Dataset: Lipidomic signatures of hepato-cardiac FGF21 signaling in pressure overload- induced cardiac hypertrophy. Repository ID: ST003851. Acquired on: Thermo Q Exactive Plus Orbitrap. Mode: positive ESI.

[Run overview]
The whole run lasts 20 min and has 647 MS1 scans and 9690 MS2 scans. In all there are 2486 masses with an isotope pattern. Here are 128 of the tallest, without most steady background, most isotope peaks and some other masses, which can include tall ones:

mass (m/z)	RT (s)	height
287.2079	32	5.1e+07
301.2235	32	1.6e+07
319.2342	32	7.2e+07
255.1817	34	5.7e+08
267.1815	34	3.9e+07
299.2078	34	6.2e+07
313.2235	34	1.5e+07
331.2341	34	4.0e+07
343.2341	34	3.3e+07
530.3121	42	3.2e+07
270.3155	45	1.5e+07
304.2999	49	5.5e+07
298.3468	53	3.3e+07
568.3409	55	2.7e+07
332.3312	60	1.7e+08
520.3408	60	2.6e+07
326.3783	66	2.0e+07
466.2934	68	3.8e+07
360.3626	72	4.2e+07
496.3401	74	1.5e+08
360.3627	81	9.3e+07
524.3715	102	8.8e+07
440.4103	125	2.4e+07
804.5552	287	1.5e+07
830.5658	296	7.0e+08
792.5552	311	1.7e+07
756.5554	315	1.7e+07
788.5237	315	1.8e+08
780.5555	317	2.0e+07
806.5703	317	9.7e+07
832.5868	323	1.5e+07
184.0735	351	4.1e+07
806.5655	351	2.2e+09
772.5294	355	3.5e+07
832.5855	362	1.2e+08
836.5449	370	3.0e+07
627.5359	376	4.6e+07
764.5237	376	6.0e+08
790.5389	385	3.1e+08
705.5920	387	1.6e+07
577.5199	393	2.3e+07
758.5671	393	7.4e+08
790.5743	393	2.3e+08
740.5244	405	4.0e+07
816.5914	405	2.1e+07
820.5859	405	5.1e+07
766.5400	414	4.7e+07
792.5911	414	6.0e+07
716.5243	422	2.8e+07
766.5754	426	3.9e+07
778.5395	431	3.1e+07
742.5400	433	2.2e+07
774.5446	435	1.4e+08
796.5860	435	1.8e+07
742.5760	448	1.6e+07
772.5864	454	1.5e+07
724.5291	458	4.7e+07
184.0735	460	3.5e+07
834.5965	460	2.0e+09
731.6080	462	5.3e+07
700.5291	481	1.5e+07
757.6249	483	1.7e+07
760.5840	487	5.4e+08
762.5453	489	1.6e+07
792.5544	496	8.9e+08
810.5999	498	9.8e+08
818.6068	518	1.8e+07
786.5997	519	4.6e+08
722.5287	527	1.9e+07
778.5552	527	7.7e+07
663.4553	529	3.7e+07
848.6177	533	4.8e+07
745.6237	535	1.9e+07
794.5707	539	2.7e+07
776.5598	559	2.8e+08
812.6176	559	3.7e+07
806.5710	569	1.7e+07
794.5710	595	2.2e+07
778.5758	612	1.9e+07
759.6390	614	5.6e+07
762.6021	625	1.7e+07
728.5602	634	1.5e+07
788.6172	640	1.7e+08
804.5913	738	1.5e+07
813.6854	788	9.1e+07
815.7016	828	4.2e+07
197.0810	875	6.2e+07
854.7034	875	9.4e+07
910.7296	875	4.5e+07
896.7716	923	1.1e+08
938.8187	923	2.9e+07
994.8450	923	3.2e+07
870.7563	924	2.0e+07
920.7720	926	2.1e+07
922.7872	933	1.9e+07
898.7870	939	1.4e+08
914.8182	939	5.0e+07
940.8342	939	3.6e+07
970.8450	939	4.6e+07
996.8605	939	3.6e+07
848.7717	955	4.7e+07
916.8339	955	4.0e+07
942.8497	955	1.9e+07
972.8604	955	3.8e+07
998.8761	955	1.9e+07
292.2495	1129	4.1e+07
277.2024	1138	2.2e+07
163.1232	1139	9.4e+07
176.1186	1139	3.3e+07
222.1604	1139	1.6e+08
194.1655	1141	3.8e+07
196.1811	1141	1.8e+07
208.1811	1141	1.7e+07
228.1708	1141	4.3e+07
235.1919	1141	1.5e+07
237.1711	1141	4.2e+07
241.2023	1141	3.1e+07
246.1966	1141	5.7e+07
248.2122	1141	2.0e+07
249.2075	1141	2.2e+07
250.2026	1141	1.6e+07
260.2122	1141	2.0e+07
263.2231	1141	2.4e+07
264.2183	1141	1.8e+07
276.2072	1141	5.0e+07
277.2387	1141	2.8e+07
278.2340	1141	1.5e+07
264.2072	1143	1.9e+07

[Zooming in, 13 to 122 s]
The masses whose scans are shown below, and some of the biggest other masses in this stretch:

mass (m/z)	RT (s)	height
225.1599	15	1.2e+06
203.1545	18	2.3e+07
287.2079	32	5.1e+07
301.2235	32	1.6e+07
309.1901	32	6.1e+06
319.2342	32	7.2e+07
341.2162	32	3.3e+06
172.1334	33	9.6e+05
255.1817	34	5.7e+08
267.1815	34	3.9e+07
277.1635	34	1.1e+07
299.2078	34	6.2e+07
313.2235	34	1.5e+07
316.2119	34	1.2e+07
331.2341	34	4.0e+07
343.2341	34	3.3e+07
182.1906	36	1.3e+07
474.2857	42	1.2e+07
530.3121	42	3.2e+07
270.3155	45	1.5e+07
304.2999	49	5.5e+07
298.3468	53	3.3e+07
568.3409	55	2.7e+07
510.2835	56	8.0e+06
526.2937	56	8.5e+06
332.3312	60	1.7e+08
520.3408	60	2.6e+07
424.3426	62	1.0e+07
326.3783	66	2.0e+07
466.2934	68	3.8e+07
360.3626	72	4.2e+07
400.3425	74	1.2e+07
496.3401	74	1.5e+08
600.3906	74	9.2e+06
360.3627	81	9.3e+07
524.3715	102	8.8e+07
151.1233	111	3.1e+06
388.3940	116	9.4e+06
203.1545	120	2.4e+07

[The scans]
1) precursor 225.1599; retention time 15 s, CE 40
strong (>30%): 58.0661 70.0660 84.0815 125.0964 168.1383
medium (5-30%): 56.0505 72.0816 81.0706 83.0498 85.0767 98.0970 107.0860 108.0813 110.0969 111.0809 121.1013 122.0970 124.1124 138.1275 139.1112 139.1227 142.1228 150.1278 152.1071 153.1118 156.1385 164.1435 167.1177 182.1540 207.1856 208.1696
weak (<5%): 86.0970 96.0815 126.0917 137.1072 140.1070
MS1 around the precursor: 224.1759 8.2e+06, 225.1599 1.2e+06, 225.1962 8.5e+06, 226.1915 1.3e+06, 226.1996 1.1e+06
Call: Best ion formula, uncertain: C12H21N2O2+. Another ion of the same compound would help confirm this. The spectrum may be mixed.
Peak assignments: 168.1383 C10H18NO+ loss of C2H3NO; 164.1435 C11H18N+ loss of CH3NO2; 156.1385 C9H18NO+ loss of C3H3NO; 152.1071 C9H14NO+ loss of C3H7NO; 150.1278 C10H16N+ loss of C2H5NO2; 142.1228 C8H16NO+ loss of C4H5NO; 140.1070 C8H14NO+ loss of C4H7NO; 137.1072 C8H13N2+ loss of C4H8O2; 126.0917 C7H12NO+ loss of C5H9NO; 125.0964 C8H13O+ loss of C4H8N2O; 124.1124 C8H14N+ loss of C4H7NO2; 121.1013 C9H13+ loss of C3H8N2O2; 111.0809 C7H11O+ loss of C5H10N2O; 110.0969 C7H12N+ loss of C5H9NO2; 108.0813 C7H10N+ loss of C5H11NO2; 107.0860 C8H11+ loss of C4H10N2O2; 98.0970 C6H12N+ loss of C6H9NO2; 96.0815 C6H10N+ loss of C6H11NO2; 86.0970 C5H12N+ loss of C7H9NO2; 85.0767 C4H9N2+ loss of C8H12O2; 84.0815 C5H10N+ loss of C7H11NO2; 83.0498 C5H7O+ loss of C7H14N2O; 81.0706 C6H9+ loss of C6H12N2O2; 72.0816 C4H10N+ loss of C8H11NO2; 70.0660 C4H8N+ loss of C8H13NO2; 58.0661 C3H8N+ loss of C9H13NO2; 56.0505 C3H6N+ loss of C9H15NO2

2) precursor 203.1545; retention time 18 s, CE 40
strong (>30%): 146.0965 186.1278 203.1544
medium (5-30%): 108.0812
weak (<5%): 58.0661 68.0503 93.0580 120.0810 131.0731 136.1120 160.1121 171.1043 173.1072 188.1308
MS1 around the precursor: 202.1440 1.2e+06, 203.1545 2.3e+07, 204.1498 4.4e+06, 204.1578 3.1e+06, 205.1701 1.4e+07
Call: Ion formula C13H19N2+; adduct and structure open.
Peak assignments: 203.1544 C13H19N2+ (precursor); 171.1043 C12H13N+•; 160.1121 C11H14N+ loss of C2H5N; 146.0965 C10H12N+ loss of C3H7N; 136.1120 C9H14N+ loss of C4H5N; 108.0812 C7H10N+ loss of C6H9N

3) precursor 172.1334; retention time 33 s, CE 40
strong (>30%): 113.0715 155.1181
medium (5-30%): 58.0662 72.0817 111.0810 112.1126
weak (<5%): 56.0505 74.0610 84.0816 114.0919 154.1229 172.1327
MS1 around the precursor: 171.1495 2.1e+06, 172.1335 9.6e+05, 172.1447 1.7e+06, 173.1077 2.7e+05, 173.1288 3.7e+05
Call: Best ion formula, uncertain: C9H18NO2+. Much of the strong signal is not assigned to this ion. The spectrum may be mixed.

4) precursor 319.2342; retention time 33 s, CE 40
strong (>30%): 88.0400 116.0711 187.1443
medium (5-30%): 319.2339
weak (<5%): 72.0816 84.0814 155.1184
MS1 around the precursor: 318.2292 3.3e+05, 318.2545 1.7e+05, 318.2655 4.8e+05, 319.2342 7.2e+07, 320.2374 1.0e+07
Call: Ion C14H31N4O4+, likely [M+H]+ of C14H30N4O4; structure open.
Peak assignments: 319.2339 C14H31N4O4+ (precursor); 187.1443 C9H19N2O2+ loss of C5H12N2O2; 116.0711 C5H10NO2+; 88.0400 C3H6NO2+
Possible structures for C14H30N4O4 [M+H]+ (probability): COC(=O)NCCCNCCCCNCCCNC(=O)OC (in silico), p=0.12; other, p=0.88

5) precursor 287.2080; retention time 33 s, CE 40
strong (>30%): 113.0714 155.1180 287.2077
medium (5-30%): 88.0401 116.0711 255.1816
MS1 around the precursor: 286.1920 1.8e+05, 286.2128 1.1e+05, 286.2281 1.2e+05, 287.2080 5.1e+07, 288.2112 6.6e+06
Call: Low-mass fragments fit 116.0711 C5H10NO2+, 113.0714 C5H9N2O+, 88.0401 C3H6NO2+. Formula: undetermined. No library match.

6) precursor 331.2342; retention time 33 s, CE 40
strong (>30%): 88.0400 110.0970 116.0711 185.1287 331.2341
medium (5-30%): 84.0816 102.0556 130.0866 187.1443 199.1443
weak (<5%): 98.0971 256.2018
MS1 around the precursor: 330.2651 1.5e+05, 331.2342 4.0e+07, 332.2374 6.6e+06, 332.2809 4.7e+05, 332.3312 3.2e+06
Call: Low-mass fragments fit 130.0866 C6H12NO2+, 116.0711 C5H10NO2+, 110.0970 C7H12N+, 102.0556 C4H8NO2+, 88.0400 C3H6NO2+, 84.0816 C5H10N+. Formula: undetermined. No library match.

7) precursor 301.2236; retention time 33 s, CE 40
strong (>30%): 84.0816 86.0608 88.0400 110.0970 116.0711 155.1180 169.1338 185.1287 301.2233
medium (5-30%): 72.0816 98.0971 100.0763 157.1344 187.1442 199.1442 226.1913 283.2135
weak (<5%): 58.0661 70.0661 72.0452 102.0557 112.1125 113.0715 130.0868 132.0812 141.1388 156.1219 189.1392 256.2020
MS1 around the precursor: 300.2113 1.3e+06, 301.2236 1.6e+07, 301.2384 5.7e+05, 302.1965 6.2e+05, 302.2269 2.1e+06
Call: Low-mass fragments fit 157.1344 C8H17N2O+, 116.0711 C5H10NO2+, 110.0970 C7H12N+, 100.0763 C5H10NO+, 98.0971 C6H12N+, 88.0400 C3H6NO2+, 86.0608 C4H8NO+, 84.0816 C5H10N+, 72.0816 C4H10N+. Formula: undetermined. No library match.

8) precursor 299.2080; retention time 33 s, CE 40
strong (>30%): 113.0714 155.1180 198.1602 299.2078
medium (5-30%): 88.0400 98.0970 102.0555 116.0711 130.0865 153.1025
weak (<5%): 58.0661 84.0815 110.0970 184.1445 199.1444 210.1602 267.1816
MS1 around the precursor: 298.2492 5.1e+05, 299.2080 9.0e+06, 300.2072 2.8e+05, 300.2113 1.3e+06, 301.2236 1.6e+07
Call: Low-mass fragments fit 116.0711 C5H10NO2+, 113.0714 C5H9N2O+, 102.0555 C4H8NO2+, 98.0970 C6H12N+, 88.0400 C3H6NO2+. Formula: undetermined. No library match.

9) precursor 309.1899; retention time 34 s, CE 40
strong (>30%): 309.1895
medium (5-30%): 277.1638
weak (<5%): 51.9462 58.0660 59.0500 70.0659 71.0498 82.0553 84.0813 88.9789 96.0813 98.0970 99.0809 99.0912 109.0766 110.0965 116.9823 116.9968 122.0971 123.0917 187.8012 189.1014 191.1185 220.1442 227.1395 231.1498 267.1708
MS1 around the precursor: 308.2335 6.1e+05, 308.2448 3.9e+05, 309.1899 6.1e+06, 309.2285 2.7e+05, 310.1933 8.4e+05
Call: Precursor loses CH4O to 277.1638. Low-mass fragments fit 109.0766 C6H9N2+, 99.0809 C6H11O+, 98.0970 C6H12N+, 96.0813 C6H10N+, 84.0813 C5H10N+, 70.0659 C4H8N+, 58.0660 C3H8N+. Formula: undetermined. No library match.

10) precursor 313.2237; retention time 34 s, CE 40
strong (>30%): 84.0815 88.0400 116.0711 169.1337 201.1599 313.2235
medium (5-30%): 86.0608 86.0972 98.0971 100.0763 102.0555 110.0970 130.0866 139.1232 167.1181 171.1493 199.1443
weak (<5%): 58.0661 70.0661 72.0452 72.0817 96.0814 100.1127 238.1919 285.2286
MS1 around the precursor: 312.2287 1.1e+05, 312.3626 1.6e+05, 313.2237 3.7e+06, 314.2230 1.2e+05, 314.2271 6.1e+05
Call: Low-mass fragments fit 130.0866 C6H12NO2+, 116.0711 C5H10NO2+, 110.0970 C7H12N+, 102.0555 C4H8NO2+, 100.0763 C5H10NO+, 98.0971 C6H12N+, 88.0400 C3H6NO2+, 86.0972 C5H12N+, 86.0608 C4H8NO+, 84.0815 C5H10N+. Formula: undetermined. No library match.

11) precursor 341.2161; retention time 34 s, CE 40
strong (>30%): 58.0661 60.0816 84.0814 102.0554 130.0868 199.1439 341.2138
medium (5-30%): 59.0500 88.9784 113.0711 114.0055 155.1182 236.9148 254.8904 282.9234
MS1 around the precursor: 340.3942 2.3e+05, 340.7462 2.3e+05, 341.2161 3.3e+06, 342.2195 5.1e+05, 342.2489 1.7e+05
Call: Elutes with scan 4, and the two masses fit one molecule, C14H30N4O4, as [M+H]+ there and [M+Na]+ here. From this scan alone: Low-mass fragments fit 130.0868 C6H12NO2+, 113.0711 C5H9N2O+, 102.0554 C4H8NO2+, 84.0814 C5H10N+, 60.0816 C3H10N+, 59.0500 C3H7O+. Formula: undetermined. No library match.

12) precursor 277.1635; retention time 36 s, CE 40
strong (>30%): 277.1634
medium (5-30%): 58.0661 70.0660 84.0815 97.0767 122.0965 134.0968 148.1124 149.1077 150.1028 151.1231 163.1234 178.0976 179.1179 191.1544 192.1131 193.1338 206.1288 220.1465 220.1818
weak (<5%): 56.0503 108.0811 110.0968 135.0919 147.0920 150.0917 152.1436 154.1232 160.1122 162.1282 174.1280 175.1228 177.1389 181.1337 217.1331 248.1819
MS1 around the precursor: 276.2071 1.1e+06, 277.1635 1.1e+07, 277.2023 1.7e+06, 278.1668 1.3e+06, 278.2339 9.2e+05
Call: Low-mass fragments fit 154.1232 C9H16NO+, 149.1077 C9H13N2+, 110.0968 C7H12N+, 108.0811 C7H10N+, 97.0767 C5H9N2+, 84.0815 C5H10N+, 70.0660 C4H8N+, 58.0661 C3H8N+, 56.0503 C3H6N+. Formula: undetermined. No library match.

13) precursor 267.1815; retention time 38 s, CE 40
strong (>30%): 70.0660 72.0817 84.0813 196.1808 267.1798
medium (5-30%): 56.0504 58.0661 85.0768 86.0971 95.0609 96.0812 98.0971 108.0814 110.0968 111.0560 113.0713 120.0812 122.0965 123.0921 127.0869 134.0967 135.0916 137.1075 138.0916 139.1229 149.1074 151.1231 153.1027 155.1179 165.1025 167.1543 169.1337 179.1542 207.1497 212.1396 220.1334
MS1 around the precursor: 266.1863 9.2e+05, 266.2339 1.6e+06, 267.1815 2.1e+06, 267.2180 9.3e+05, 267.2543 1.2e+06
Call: Low-mass fragments fit 153.1027 C8H13N2O+, 123.0921 C7H11N2+, 113.0713 C5H9N2O+, 111.0560 C5H7N2O+, 110.0968 C7H12N+, 108.0814 C7H10N+, 98.0971 C6H12N+, 96.0812 C6H10N+, 95.0609 C5H7N2+, 86.0971 C5H12N+, 85.0768 C4H9N2+, 84.0813 C5H10N+, 72.0817 C4H10N+, 70.0660 C4H8N+, 56.0504 C3H6N+. Formula: undetermined. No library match. The spectrum may be mixed.

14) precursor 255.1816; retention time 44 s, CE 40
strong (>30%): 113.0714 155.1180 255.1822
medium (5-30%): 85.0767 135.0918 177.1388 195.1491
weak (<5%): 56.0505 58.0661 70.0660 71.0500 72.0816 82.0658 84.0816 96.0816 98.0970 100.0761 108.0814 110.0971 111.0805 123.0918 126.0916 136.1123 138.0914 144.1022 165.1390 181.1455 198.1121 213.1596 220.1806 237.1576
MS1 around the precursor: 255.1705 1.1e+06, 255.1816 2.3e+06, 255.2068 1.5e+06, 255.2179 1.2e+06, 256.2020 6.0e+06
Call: Best ion formula, uncertain: C12H23N4O2+. Another ion of the same compound would help confirm this. The spectrum may be mixed.
Peak assignments: 255.1822 C12H23N4O2+ (precursor); 177.1388 C11H17N2+ loss of CH6N2O2; 155.1180 C8H15N2O+ loss of C4H8N2O; 113.0714 C5H9N2O+ loss of C7H14N2O; 85.0767 C4H9N2+ loss of C8H14N2O2; 84.0816 C5H10N+ loss of C7H13N3O2; 72.0816 C4H10N+ loss of C8H13N3O2; 71.0500 C4H7O+ loss of C8H16N4O; 70.0660 C4H8N+ loss of C8H15N3O2; 58.0661 C3H8N+ loss of C9H15N3O2; 56.0505 C3H6N+ loss of C9H17N3O2

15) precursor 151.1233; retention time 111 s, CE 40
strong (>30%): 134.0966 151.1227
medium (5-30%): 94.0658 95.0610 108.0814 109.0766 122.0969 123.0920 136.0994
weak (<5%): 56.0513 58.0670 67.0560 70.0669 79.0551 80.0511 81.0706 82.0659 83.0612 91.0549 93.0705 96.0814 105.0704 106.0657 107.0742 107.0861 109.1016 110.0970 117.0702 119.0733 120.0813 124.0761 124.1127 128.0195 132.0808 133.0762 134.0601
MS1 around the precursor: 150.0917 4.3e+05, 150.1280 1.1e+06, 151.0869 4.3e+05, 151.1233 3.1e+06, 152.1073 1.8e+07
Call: Ion C9H15N2+, likely [M+H]+ of C9H14N2; structure open.
Peak assignments: 151.1227 C9H15N2+ (precursor); 123.0920 C7H11N2+ loss of C2H4; 110.0970 C7H12N+ loss of C2H3N; 109.1016 C8H13+ loss of CH2N2; 109.0766 C6H9N2+ loss of C3H6; 108.0814 C7H10N+ loss of C2H5N; 107.0861 C8H11+ loss of CH4N2; 106.0657 C7H8N+ loss of C2H7N; 105.0704 C8H9+ loss of CH6N2; 96.0814 C6H10N+ loss of C3H5N; 95.0610 C5H7N2+ loss of C4H8; 94.0658 C6H8N+ loss of C3H7N; 93.0705 C7H9+ loss of C2H6N2; 91.0549 C7H7+ loss of C2H8N2; 82.0659 C5H8N+ loss of C4H7N; 81.0706 C6H9+ loss of C3H6N2; 79.0551 C6H7+ loss of C3H8N2

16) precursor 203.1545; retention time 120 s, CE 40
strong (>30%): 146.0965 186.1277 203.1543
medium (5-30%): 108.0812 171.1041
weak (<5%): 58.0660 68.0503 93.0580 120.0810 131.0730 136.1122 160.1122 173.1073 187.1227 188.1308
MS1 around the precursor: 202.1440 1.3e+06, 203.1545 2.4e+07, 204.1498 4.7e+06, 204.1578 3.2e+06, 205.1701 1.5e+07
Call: Best ion formula, uncertain: C13H19N2+. Another ion of the same compound would help confirm this.

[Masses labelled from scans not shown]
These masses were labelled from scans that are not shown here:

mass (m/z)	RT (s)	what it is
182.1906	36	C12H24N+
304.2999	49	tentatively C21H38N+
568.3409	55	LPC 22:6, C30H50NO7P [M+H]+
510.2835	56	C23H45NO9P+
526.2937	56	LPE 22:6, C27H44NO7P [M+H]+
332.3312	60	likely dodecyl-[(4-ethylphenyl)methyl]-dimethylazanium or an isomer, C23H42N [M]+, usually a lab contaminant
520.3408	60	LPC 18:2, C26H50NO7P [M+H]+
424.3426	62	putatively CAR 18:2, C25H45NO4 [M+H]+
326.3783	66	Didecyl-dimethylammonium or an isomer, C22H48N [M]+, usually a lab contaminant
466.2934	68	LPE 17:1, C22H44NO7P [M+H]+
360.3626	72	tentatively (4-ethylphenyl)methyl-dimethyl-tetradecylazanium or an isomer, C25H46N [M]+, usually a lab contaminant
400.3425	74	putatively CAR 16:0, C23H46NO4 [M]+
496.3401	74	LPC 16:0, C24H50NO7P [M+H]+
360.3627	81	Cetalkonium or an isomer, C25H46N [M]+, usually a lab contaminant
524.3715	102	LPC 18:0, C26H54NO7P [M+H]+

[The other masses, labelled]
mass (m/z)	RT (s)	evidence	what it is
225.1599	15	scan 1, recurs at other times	tentatively C12H21N2O2+ (the spectrum may be mixed) (perhaps background, or a peak's tail)
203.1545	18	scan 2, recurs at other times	C13H19N2+ (perhaps background, or a peak's tail)
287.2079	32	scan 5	not assigned
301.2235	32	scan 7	not assigned
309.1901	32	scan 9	not assigned
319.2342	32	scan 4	probably C14H30N4O4 [M+H]+
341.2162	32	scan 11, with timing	probably [M+Na]+ of the molecule that gives 319.2342 (C14H30N4O4)
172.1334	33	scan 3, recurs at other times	tentatively C9H18NO2+ (the spectrum may be mixed) (perhaps background, or a peak's tail)
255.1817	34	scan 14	tentatively C12H23N4O2+ (the spectrum may be mixed)
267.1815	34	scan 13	not assigned
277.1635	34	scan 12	not assigned
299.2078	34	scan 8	not assigned
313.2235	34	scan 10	not assigned
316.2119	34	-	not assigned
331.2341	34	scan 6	not assigned
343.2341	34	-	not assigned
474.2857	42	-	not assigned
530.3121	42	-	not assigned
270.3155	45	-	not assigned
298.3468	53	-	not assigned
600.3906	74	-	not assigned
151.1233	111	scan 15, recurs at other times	probably C9H14N2 [M+H]+ (perhaps background, or a peak's tail)
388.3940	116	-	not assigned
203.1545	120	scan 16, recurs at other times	tentatively C13H19N2+ (perhaps background, or a peak's tail)

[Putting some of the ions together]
- At 32 s, 2 masses probably come from one molecule, C14H30N4O4: 319.2342 [M+H]+ and 341.2162 [M+Na]+.